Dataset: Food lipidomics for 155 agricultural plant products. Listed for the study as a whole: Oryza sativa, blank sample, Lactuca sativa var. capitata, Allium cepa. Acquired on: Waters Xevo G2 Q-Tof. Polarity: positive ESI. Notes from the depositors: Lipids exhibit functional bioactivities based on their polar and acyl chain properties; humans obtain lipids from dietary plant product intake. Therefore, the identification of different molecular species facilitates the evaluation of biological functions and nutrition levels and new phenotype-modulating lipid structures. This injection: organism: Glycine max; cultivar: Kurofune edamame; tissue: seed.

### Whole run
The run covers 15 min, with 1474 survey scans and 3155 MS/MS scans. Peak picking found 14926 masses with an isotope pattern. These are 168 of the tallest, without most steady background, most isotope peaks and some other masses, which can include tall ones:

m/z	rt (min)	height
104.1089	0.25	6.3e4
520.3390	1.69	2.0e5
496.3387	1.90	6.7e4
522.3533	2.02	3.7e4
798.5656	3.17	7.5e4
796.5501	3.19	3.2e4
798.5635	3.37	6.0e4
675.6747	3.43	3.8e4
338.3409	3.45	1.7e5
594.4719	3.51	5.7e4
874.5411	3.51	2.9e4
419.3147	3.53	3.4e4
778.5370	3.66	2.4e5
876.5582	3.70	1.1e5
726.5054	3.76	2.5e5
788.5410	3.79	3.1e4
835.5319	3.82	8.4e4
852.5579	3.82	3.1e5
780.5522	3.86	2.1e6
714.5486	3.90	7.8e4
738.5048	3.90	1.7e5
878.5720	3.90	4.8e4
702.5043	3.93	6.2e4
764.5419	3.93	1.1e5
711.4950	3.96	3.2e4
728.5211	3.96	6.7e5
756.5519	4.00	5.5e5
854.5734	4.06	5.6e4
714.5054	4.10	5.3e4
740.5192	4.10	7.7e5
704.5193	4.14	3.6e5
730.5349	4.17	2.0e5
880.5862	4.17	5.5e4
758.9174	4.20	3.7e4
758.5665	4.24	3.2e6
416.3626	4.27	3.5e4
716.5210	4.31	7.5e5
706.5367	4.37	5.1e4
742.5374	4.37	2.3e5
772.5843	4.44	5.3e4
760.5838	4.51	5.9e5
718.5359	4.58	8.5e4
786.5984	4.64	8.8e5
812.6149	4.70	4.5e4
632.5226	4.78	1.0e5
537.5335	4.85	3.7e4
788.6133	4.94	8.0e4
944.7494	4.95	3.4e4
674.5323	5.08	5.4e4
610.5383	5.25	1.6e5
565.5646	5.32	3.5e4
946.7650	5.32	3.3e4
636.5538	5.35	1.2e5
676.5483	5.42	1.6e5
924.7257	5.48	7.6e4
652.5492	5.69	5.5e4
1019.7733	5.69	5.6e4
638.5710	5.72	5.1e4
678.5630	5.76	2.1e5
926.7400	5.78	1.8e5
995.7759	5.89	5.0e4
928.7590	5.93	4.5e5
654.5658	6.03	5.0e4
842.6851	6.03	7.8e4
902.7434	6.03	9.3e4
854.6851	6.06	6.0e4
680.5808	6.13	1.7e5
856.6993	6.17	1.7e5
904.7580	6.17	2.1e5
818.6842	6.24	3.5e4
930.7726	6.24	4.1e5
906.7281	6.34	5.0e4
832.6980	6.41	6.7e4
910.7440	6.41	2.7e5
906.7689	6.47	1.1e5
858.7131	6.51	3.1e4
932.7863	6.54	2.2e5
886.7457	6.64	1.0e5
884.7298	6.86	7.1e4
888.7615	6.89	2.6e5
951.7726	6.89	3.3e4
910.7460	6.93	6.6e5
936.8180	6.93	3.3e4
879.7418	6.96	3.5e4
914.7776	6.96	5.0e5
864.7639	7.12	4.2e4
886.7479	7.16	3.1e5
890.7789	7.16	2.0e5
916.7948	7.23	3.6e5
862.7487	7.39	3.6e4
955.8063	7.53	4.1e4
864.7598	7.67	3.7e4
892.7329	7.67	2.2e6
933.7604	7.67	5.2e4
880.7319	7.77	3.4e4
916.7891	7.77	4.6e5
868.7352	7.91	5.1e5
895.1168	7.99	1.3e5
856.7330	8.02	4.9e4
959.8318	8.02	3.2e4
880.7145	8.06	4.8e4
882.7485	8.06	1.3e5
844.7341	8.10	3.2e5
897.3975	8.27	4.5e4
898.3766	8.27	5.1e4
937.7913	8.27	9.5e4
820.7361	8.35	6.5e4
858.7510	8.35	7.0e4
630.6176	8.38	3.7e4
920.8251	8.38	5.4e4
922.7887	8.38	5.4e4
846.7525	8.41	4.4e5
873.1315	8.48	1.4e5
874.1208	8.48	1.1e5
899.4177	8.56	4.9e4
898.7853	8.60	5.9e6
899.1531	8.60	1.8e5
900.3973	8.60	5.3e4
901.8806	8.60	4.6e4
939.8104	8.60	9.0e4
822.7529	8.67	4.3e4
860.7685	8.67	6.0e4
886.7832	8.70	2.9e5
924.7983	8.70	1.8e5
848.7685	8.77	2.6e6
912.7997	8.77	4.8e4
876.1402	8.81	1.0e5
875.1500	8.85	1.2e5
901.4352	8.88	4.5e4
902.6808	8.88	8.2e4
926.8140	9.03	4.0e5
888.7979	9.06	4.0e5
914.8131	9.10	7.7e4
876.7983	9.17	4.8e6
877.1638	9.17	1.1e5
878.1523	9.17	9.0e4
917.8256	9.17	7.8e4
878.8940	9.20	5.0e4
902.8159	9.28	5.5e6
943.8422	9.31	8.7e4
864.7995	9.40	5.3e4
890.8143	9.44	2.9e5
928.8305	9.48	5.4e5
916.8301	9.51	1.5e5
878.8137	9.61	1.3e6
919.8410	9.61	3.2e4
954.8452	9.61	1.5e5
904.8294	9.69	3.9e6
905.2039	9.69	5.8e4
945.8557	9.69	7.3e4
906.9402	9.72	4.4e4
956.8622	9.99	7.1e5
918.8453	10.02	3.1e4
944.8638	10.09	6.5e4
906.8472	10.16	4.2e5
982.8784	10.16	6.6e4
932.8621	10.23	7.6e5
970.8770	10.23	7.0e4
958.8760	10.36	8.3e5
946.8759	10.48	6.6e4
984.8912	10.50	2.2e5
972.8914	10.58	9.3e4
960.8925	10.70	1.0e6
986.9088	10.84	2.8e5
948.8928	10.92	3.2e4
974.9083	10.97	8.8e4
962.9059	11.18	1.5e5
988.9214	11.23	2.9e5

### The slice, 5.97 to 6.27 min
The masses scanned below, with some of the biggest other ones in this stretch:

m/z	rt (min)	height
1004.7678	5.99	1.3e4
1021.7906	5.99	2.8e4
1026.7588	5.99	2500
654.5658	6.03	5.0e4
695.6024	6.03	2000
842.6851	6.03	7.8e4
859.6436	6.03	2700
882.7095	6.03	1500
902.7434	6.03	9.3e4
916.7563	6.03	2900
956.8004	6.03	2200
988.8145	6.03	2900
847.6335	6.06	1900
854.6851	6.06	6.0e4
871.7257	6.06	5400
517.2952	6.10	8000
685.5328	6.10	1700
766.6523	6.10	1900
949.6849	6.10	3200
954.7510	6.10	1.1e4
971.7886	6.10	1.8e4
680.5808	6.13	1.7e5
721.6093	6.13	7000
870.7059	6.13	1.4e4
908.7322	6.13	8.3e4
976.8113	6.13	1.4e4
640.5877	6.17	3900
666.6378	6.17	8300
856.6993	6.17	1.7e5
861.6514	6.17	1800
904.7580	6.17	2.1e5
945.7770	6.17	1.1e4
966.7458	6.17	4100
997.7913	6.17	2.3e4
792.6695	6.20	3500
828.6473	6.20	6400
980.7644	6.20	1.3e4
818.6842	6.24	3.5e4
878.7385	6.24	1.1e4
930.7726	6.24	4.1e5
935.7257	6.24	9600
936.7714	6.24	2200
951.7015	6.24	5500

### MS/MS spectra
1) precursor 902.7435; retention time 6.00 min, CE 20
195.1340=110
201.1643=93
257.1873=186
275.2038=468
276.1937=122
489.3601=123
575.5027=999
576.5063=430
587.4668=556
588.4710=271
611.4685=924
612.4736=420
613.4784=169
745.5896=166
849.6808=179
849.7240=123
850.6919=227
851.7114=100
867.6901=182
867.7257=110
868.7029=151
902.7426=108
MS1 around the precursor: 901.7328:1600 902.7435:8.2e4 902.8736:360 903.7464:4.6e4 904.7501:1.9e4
Ion formula C55H100NO8+; adduct and structure open.

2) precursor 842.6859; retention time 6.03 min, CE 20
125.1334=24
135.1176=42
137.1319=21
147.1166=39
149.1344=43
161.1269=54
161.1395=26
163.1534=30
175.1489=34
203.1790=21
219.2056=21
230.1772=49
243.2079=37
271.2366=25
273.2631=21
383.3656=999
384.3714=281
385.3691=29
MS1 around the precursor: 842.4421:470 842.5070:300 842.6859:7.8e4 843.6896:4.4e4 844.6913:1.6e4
Tentatively CCCCCC=CCC=CCCCCCCCC(=O)OCC1OC(OC2CCC3(C)C(=CCC4C3CCC3(C)C(C(C)CCC(C)C(C)C)CCC43)C2)C(O)C(O)C1O or a related isomer (C52H88O7, [M+NH4]+). Estimated probability 0.52.
Peak assignments: 383.3656 C28H47+; 135.1176 C10H15+

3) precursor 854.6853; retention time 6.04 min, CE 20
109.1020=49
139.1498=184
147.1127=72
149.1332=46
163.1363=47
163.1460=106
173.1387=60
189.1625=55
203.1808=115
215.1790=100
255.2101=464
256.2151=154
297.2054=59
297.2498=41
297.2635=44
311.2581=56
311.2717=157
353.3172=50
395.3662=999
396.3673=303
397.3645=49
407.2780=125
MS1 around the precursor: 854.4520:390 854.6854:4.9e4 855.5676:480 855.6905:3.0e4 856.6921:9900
Ion C53H92NO7+, likely [M+NH4]+ of C53H88O7; structure open. Estimated probability 0.93.
Chance of each structure for C53H88O7 [M+NH4]+: 0.10 C=C(C)C(CC)CCC(C)C1CCC2C3CC=C4CC(OC5OC(COC(=O)CCCCCCCC=CCC=CCCCCC)C(O)C(O)C5O)CCC4(C)C3CCC12C; 0.06 CCCCCCC=CCC=CCCCCCCCC(=O)OCC1OC(OC2CCC3(C)C(=CCC4C3CCC3(C)C(C(C)C=CC(C)C(C)C)CCC43)C2)C(O)C(O)C1O; 0.84 something else
Peak assignments: 407.2780 C24H39O5+; 395.3662 C29H47+; 311.2717 C23H35+; 311.2581 C19H35O3+; 297.2054 C17H29O4+; 255.2101 C19H27+; 215.1790 C16H23+; 149.1332 C11H17+; 109.1020 C8H13+

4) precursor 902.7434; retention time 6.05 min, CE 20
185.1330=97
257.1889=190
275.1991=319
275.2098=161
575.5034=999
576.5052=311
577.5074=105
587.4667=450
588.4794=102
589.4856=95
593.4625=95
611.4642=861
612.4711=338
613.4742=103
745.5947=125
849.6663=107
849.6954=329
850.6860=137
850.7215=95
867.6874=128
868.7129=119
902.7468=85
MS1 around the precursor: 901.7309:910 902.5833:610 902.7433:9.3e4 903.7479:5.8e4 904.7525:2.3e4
Ion formula probably C55H100NO8+.
Peak assignments: 902.7468 precursor; 868.7129 C55H96O7+•; 849.6954 C55H93O6+; 745.5947 C46H81O7+; 589.4856 C37H65O5+; 587.4667 C37H63O5+; 575.5034 C37H67O4+; 275.1991 C18H27O2+; 257.1889 C18H25O+; 185.1330 C14H17+

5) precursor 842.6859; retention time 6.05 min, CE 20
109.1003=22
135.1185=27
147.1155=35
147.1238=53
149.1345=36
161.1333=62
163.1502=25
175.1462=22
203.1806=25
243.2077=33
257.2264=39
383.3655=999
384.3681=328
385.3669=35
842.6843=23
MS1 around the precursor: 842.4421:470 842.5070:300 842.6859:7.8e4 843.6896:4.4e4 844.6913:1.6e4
Ion C52H92NO7+, likely [M+NH4]+ of C52H88O7; structure open. This scan alone may not settle the call. Estimated probability 0.71.
Peak assignments: 842.6843 precursor; 383.3655 C28H47+; 161.1333 C12H17+

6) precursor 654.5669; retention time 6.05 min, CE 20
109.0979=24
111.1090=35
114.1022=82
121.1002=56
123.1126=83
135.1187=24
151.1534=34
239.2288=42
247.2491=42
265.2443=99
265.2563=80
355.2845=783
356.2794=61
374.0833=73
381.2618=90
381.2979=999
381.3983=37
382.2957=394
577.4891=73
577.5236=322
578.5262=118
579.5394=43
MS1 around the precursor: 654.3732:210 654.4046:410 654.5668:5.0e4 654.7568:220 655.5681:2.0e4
Ion formula probably C39H76NO6+. This scan alone may not settle the call. Estimated probability 0.75.
Peak assignments: 382.2957 C22H40NO4+; 381.2979 C23H41O4+; 356.2794 C20H38NO4+; 355.2845 C21H39O4+

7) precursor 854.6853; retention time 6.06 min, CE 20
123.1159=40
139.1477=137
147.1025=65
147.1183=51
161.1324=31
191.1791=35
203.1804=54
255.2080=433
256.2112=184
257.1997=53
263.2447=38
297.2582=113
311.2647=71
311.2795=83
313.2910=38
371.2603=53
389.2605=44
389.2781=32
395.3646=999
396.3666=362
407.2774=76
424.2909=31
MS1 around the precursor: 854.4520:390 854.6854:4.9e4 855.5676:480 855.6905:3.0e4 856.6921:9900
Ion formula C53H92NO7+; adduct and structure open. This scan alone may not settle the call.

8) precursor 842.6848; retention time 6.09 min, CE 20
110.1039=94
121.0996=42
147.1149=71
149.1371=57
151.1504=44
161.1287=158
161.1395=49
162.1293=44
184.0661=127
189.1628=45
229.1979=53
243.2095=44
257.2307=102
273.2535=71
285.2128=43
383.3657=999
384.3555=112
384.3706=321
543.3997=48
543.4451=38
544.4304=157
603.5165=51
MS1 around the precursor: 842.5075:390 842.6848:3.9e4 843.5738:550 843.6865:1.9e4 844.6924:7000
[M+NH4]+ of C52H88O7; probably CCCCCC=CCC=CCCCCCCCC(=O)OCC1OC(OC2CCC3(C)C(=CCC4C3CCC3(C)C(C(C)CCC(C)C(C)C)CCC43)C2)C(O)C(O)C1O or a near isomer. Estimated probability 0.85.
Chance of each structure for C52H88O7 [M+NH4]+: 0.15 CCCCCC=CCC=CCCCCCCCC(=O)OCC1OC(OC2CCC3(C)C(=CCC4C3CCC3(C)C(C(C)CCC(C)C(C)C)CCC43)C2)C(O)C(O)C1O; 0.08 CCCCCCCC=CCCCCCCCC(=O)OCC1OC(OC2CCC3(C)C(=CCC4C3CCC3(C)C(C(C)C=CC(CC)C(C)C)CCC43)C2)C(O)C(O)C1O; 0.06 CCCCCCCCC=CCCCCCCCC(=O)OCC1OC(OC2CCC3(C)C(=CCC4C3CCC3(C)C(C(C)C=CC(C)C(C)C)CCC43)C2)C(O)C(O)C1O; 0.04 CCCCCCC=CCC=CCCCCCCCC(=O)OCC1OC(OC2CCC3(C)C(=CCC4C3CCC3(C)C(C(C)CCCC(C)C)CCC43)C2)C(O)C(O)C1O; 0.67 something else
Peak assignments: 603.5165 C35H71O7+; 383.3657 C28H47+; 243.2095 C18H27+; 189.1628 C14H21+

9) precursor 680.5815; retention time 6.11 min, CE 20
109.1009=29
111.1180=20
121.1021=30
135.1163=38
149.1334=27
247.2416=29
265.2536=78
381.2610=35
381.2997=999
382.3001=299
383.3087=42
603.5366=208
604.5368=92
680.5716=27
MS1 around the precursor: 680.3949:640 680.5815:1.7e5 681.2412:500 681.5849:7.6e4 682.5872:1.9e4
Ion C41H78NO6+, likely [M+NH4]+ of C41H74O6; structure open. Estimated probability 0.99.
Peak assignments: 603.5366 C39H71O4+; 381.2997 C23H41O4+; 265.2536 C18H33O+

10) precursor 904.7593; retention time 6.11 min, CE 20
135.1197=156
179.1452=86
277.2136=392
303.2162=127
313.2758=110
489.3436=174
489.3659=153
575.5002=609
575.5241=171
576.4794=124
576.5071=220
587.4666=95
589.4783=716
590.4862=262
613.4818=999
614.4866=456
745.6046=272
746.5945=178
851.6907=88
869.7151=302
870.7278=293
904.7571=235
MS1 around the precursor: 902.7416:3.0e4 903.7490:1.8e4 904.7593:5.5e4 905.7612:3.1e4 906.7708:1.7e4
Ion formula probably C55H102NO8+. This scan alone may not settle the call.

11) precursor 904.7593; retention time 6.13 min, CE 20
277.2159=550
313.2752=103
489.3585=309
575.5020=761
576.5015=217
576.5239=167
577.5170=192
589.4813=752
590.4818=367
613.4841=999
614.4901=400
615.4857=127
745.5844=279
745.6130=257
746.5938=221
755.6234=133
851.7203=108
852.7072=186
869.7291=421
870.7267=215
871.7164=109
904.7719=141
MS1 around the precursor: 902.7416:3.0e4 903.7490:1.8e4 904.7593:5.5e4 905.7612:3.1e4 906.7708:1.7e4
Ion formula C55H102NO8+; adduct and structure open. Estimated probability 0.99. Likely class: Glycerolipids.
Peak assignments: 870.7267 C55H98O7+•; 852.7072 C54H94NO6+; 851.7203 C51H97NO8+•; 746.5938 C45H80NO7+; 745.5844 C45H79NO7+•; 589.4813 C37H65O5+; 577.5170 C37H69O4+; 576.5015 C36H66NO4+; 575.5020 C37H67O4+; 489.3585 C30H49O5+; 313.2752 C19H37O3+; 277.2159 C18H29O2+

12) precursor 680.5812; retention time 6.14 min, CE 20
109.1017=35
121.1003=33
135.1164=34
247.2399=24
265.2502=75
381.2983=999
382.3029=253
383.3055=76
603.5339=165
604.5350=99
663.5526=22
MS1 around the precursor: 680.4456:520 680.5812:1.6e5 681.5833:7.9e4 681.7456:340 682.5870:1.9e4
Ion C41H78NO6+, likely [M+NH4]+ of C41H74O6; structure open. Estimated probability 0.99. Likely class: Glycerolipids.
Peak assignments: 603.5339 C39H71O4+; 381.2983 C23H41O4+

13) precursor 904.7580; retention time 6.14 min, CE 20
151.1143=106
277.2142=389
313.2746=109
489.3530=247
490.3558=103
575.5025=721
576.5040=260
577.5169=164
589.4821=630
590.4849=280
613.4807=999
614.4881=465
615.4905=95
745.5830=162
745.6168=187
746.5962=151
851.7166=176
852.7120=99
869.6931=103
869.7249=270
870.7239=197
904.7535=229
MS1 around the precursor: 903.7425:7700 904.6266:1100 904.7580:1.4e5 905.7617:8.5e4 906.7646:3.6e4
Ion formula probably C55H102NO8+.
Peak assignments: 904.7535 precursor; 869.7249 C55H97O7+; 852.7120 C54H94NO6+; 851.7166 C55H95O6+; 746.5962 C45H80NO7+; 745.5830 C45H79NO7+•; 614.4881 C39H66O5+•; 589.4821 C37H65O5+; 577.5169 C37H69O4+; 575.5025 C37H67O4+; 489.3530 C37H45+; 313.2746 C19H37O3+

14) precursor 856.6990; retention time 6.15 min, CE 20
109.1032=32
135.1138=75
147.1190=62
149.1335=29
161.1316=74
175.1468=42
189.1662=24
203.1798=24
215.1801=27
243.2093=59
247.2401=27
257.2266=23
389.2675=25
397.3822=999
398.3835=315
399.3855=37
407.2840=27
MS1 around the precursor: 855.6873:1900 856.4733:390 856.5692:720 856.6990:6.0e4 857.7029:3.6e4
Tentatively CCCCCC=CCC=CCCCCCCCC(=O)OCC1OC(OC2CCC3(C)C(=CCC4C3CCC3(C)C(C(C)CCC(CC)C(C)C)CCC43)C2)C(O)C(O)C1O or a related isomer (C53H90O7, [M+NH4]+). Estimated probability 0.63.
Peak assignments: 397.3822 C29H49+; 243.2093 C18H27+; 161.1316 C12H17+

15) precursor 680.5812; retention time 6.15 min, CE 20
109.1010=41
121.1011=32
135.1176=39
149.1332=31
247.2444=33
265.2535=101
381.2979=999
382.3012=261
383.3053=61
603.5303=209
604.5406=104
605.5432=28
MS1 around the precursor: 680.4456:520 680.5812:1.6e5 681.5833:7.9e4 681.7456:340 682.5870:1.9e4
Ion C41H78NO6+, likely [M+NH4]+ of C41H74O6; structure open. Estimated probability 0.99. Likely class: Glycerolipids.
Peak assignments: 604.5406 C39H72O4+•; 381.2979 C23H41O4+; 265.2535 C18H33O+; 109.1010 C8H13+

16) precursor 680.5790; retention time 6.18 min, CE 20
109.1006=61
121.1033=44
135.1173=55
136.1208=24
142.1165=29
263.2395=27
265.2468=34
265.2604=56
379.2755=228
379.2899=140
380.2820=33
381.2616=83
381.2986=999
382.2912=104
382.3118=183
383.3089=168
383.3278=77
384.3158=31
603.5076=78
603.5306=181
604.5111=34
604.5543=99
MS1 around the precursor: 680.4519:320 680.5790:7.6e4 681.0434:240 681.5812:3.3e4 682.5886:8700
Ion formula probably C41H78NO6+. This scan alone may not settle the call.

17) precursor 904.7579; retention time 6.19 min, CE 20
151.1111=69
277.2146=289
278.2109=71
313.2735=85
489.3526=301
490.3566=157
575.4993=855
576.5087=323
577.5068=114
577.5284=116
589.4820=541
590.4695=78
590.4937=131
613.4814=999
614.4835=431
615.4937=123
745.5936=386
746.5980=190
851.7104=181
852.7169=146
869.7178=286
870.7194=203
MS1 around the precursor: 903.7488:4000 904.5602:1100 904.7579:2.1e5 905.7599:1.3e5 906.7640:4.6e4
Ion formula C55H102NO8+; adduct and structure open. Estimated probability 0.99.
Peak assignments: 870.7194 C54H96NO7+; 869.7178 C55H97O7+; 852.7169 C55H96O6+•; 851.7104 C55H95O6+; 745.5936 C46H81O7+; 590.4937 C37H66O5+•; 589.4820 C37H65O5+; 576.5087 C37H68O4+•; 490.3566 C37H46+•; 489.3526 C37H45+; 313.2735 C19H37O3+; 278.2109 C17H28NO2+; 277.2146 C18H29O2+; 151.1111 C10H15O+

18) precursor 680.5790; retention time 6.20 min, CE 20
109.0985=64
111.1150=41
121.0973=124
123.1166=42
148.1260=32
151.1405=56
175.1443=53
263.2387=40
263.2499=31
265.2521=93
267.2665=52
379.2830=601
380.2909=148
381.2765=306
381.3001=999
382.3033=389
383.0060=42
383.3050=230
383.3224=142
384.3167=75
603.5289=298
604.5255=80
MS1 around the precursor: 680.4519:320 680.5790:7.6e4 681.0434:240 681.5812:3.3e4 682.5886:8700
Ion formula probably C41H78NO6+.
Peak assignments: 381.3001 C23H41O4+; 380.2909 C23H40O4+•; 379.2830 C23H39O4+; 265.2521 C18H33O+; 123.1166 C9H15+

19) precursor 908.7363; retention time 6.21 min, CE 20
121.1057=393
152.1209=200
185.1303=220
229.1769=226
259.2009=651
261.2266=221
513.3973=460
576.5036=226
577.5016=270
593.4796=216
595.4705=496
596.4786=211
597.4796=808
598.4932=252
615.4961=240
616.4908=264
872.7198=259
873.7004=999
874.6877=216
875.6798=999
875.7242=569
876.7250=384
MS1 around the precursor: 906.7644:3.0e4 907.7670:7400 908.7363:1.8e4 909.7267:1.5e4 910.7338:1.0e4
Ion formula C57H98NO7+; adduct and structure open. This scan alone may not settle the call.

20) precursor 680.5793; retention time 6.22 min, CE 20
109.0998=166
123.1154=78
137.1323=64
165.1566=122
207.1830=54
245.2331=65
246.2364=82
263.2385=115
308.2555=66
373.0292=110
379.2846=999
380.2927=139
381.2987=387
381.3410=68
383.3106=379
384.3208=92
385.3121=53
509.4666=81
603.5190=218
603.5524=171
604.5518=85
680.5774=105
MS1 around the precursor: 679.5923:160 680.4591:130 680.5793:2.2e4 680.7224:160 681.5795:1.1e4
Ion formula probably C41H78NO6+. Estimated probability 0.82. Likely class: Glycerolipids.
Peak assignments: 680.5774 precursor; 604.5518 C35H74NO6+; 603.5524 C36H75O6+; 603.5190 C38H69NO4+•; 381.2987 C23H41O4+; 380.2927 C23H40O4+•; 379.2846 C23H39O4+; 263.2385 C18H31O+; 137.1323 C10H17+

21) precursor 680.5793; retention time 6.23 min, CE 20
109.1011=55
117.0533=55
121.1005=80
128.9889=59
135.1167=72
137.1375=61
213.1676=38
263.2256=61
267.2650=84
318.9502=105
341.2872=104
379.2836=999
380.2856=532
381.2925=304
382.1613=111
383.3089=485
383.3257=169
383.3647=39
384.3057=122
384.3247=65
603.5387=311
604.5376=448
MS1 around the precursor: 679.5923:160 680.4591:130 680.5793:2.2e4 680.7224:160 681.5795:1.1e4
Ion formula probably C41H78NO6+.

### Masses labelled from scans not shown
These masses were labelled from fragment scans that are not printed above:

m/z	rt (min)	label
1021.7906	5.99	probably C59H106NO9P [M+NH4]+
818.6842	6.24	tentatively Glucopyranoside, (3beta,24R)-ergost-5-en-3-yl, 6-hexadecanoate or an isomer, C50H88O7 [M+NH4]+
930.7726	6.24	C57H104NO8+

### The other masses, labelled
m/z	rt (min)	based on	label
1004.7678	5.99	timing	probably [M+H]+ of the molecule that gives 1021.7906 (C59H106NO9P)
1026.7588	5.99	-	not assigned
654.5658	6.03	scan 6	tentatively C39H76NO6+
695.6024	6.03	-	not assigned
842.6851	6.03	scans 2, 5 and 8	likely CCCCCC=CCC=CCCCCCCCC(=O)OCC1OC(OC2CCC3(C)C(=CCC4C3CCC3(C)C(C(C)CCC(C)C(C)C)CCC43)C2)C(O)C(O)C1O or an isomer, C52H88O7 [M+NH4]+
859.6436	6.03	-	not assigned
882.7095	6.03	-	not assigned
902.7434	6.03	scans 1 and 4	probably C55H100NO8+
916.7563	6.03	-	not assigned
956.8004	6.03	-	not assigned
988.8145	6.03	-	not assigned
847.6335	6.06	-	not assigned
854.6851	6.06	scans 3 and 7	probably C53H88O7 [M+NH4]+
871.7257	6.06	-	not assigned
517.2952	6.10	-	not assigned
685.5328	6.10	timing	probably [M+Na]+ of the molecule that gives 680.5808 (C41H74O6)
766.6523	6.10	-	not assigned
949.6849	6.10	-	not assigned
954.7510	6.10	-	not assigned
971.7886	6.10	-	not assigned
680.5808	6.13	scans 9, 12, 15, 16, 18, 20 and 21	probably C41H74O6 [M+NH4]+
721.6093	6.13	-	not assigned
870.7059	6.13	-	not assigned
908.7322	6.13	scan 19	probably C57H98NO7+
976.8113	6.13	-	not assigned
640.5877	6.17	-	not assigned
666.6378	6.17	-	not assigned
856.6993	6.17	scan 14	tentatively CCCCCC=CCC=CCCCCCCCC(=O)OCC1OC(OC2CCC3(C)C(=CCC4C3CCC3(C)C(C(C)CCC(CC)C(C)C)CCC43)C2)C(O)C(O)C1O or an isomer, C53H90O7 [M+NH4]+
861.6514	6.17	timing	probably [M+Na]+ of the molecule that gives 856.6993 (C53H90O7)
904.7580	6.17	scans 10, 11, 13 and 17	tentatively C55H102NO8+
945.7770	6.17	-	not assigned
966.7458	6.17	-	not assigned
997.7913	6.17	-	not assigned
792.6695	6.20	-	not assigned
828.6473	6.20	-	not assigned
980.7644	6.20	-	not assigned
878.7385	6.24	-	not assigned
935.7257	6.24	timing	probably [M+Na]+ of the molecule that gives 930.7726 (C57H100O8)
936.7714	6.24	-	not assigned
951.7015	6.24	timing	probably [M+K]+ of the molecule that gives 930.7726 (C57H100O8)

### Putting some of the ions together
- At 5.99 min, 2 masses probably come from one molecule, C59H106NO9P: 1021.7906 [M+NH4]+ and 1004.7678 [M+H]+.
- At 6.13 min, 2 masses probably come from one molecule, C41H74O6: 680.5808 [M+NH4]+ and 685.5328 [M+Na]+.
- At 6.17 min, 2 masses probably come from one molecule, tentatively CCCCCC=CCC=CCCCCCCCC(=O)OCC1OC(OC2CCC3(C)C(=CCC4C3CCC3(C)C(C(C)CCC(CC)C(C)C)CCC43)C2)C(O)C(O)C1O or an isomer (C53H90O7): 856.6993 [M+NH4]+ and 861.6514 [M+Na]+.
- At 6.24 min, 3 masses probably come from one molecule, C57H100O8: 930.7726 [M+NH4]+, 935.7257 [M+Na]+ and 951.7015 [M+K]+.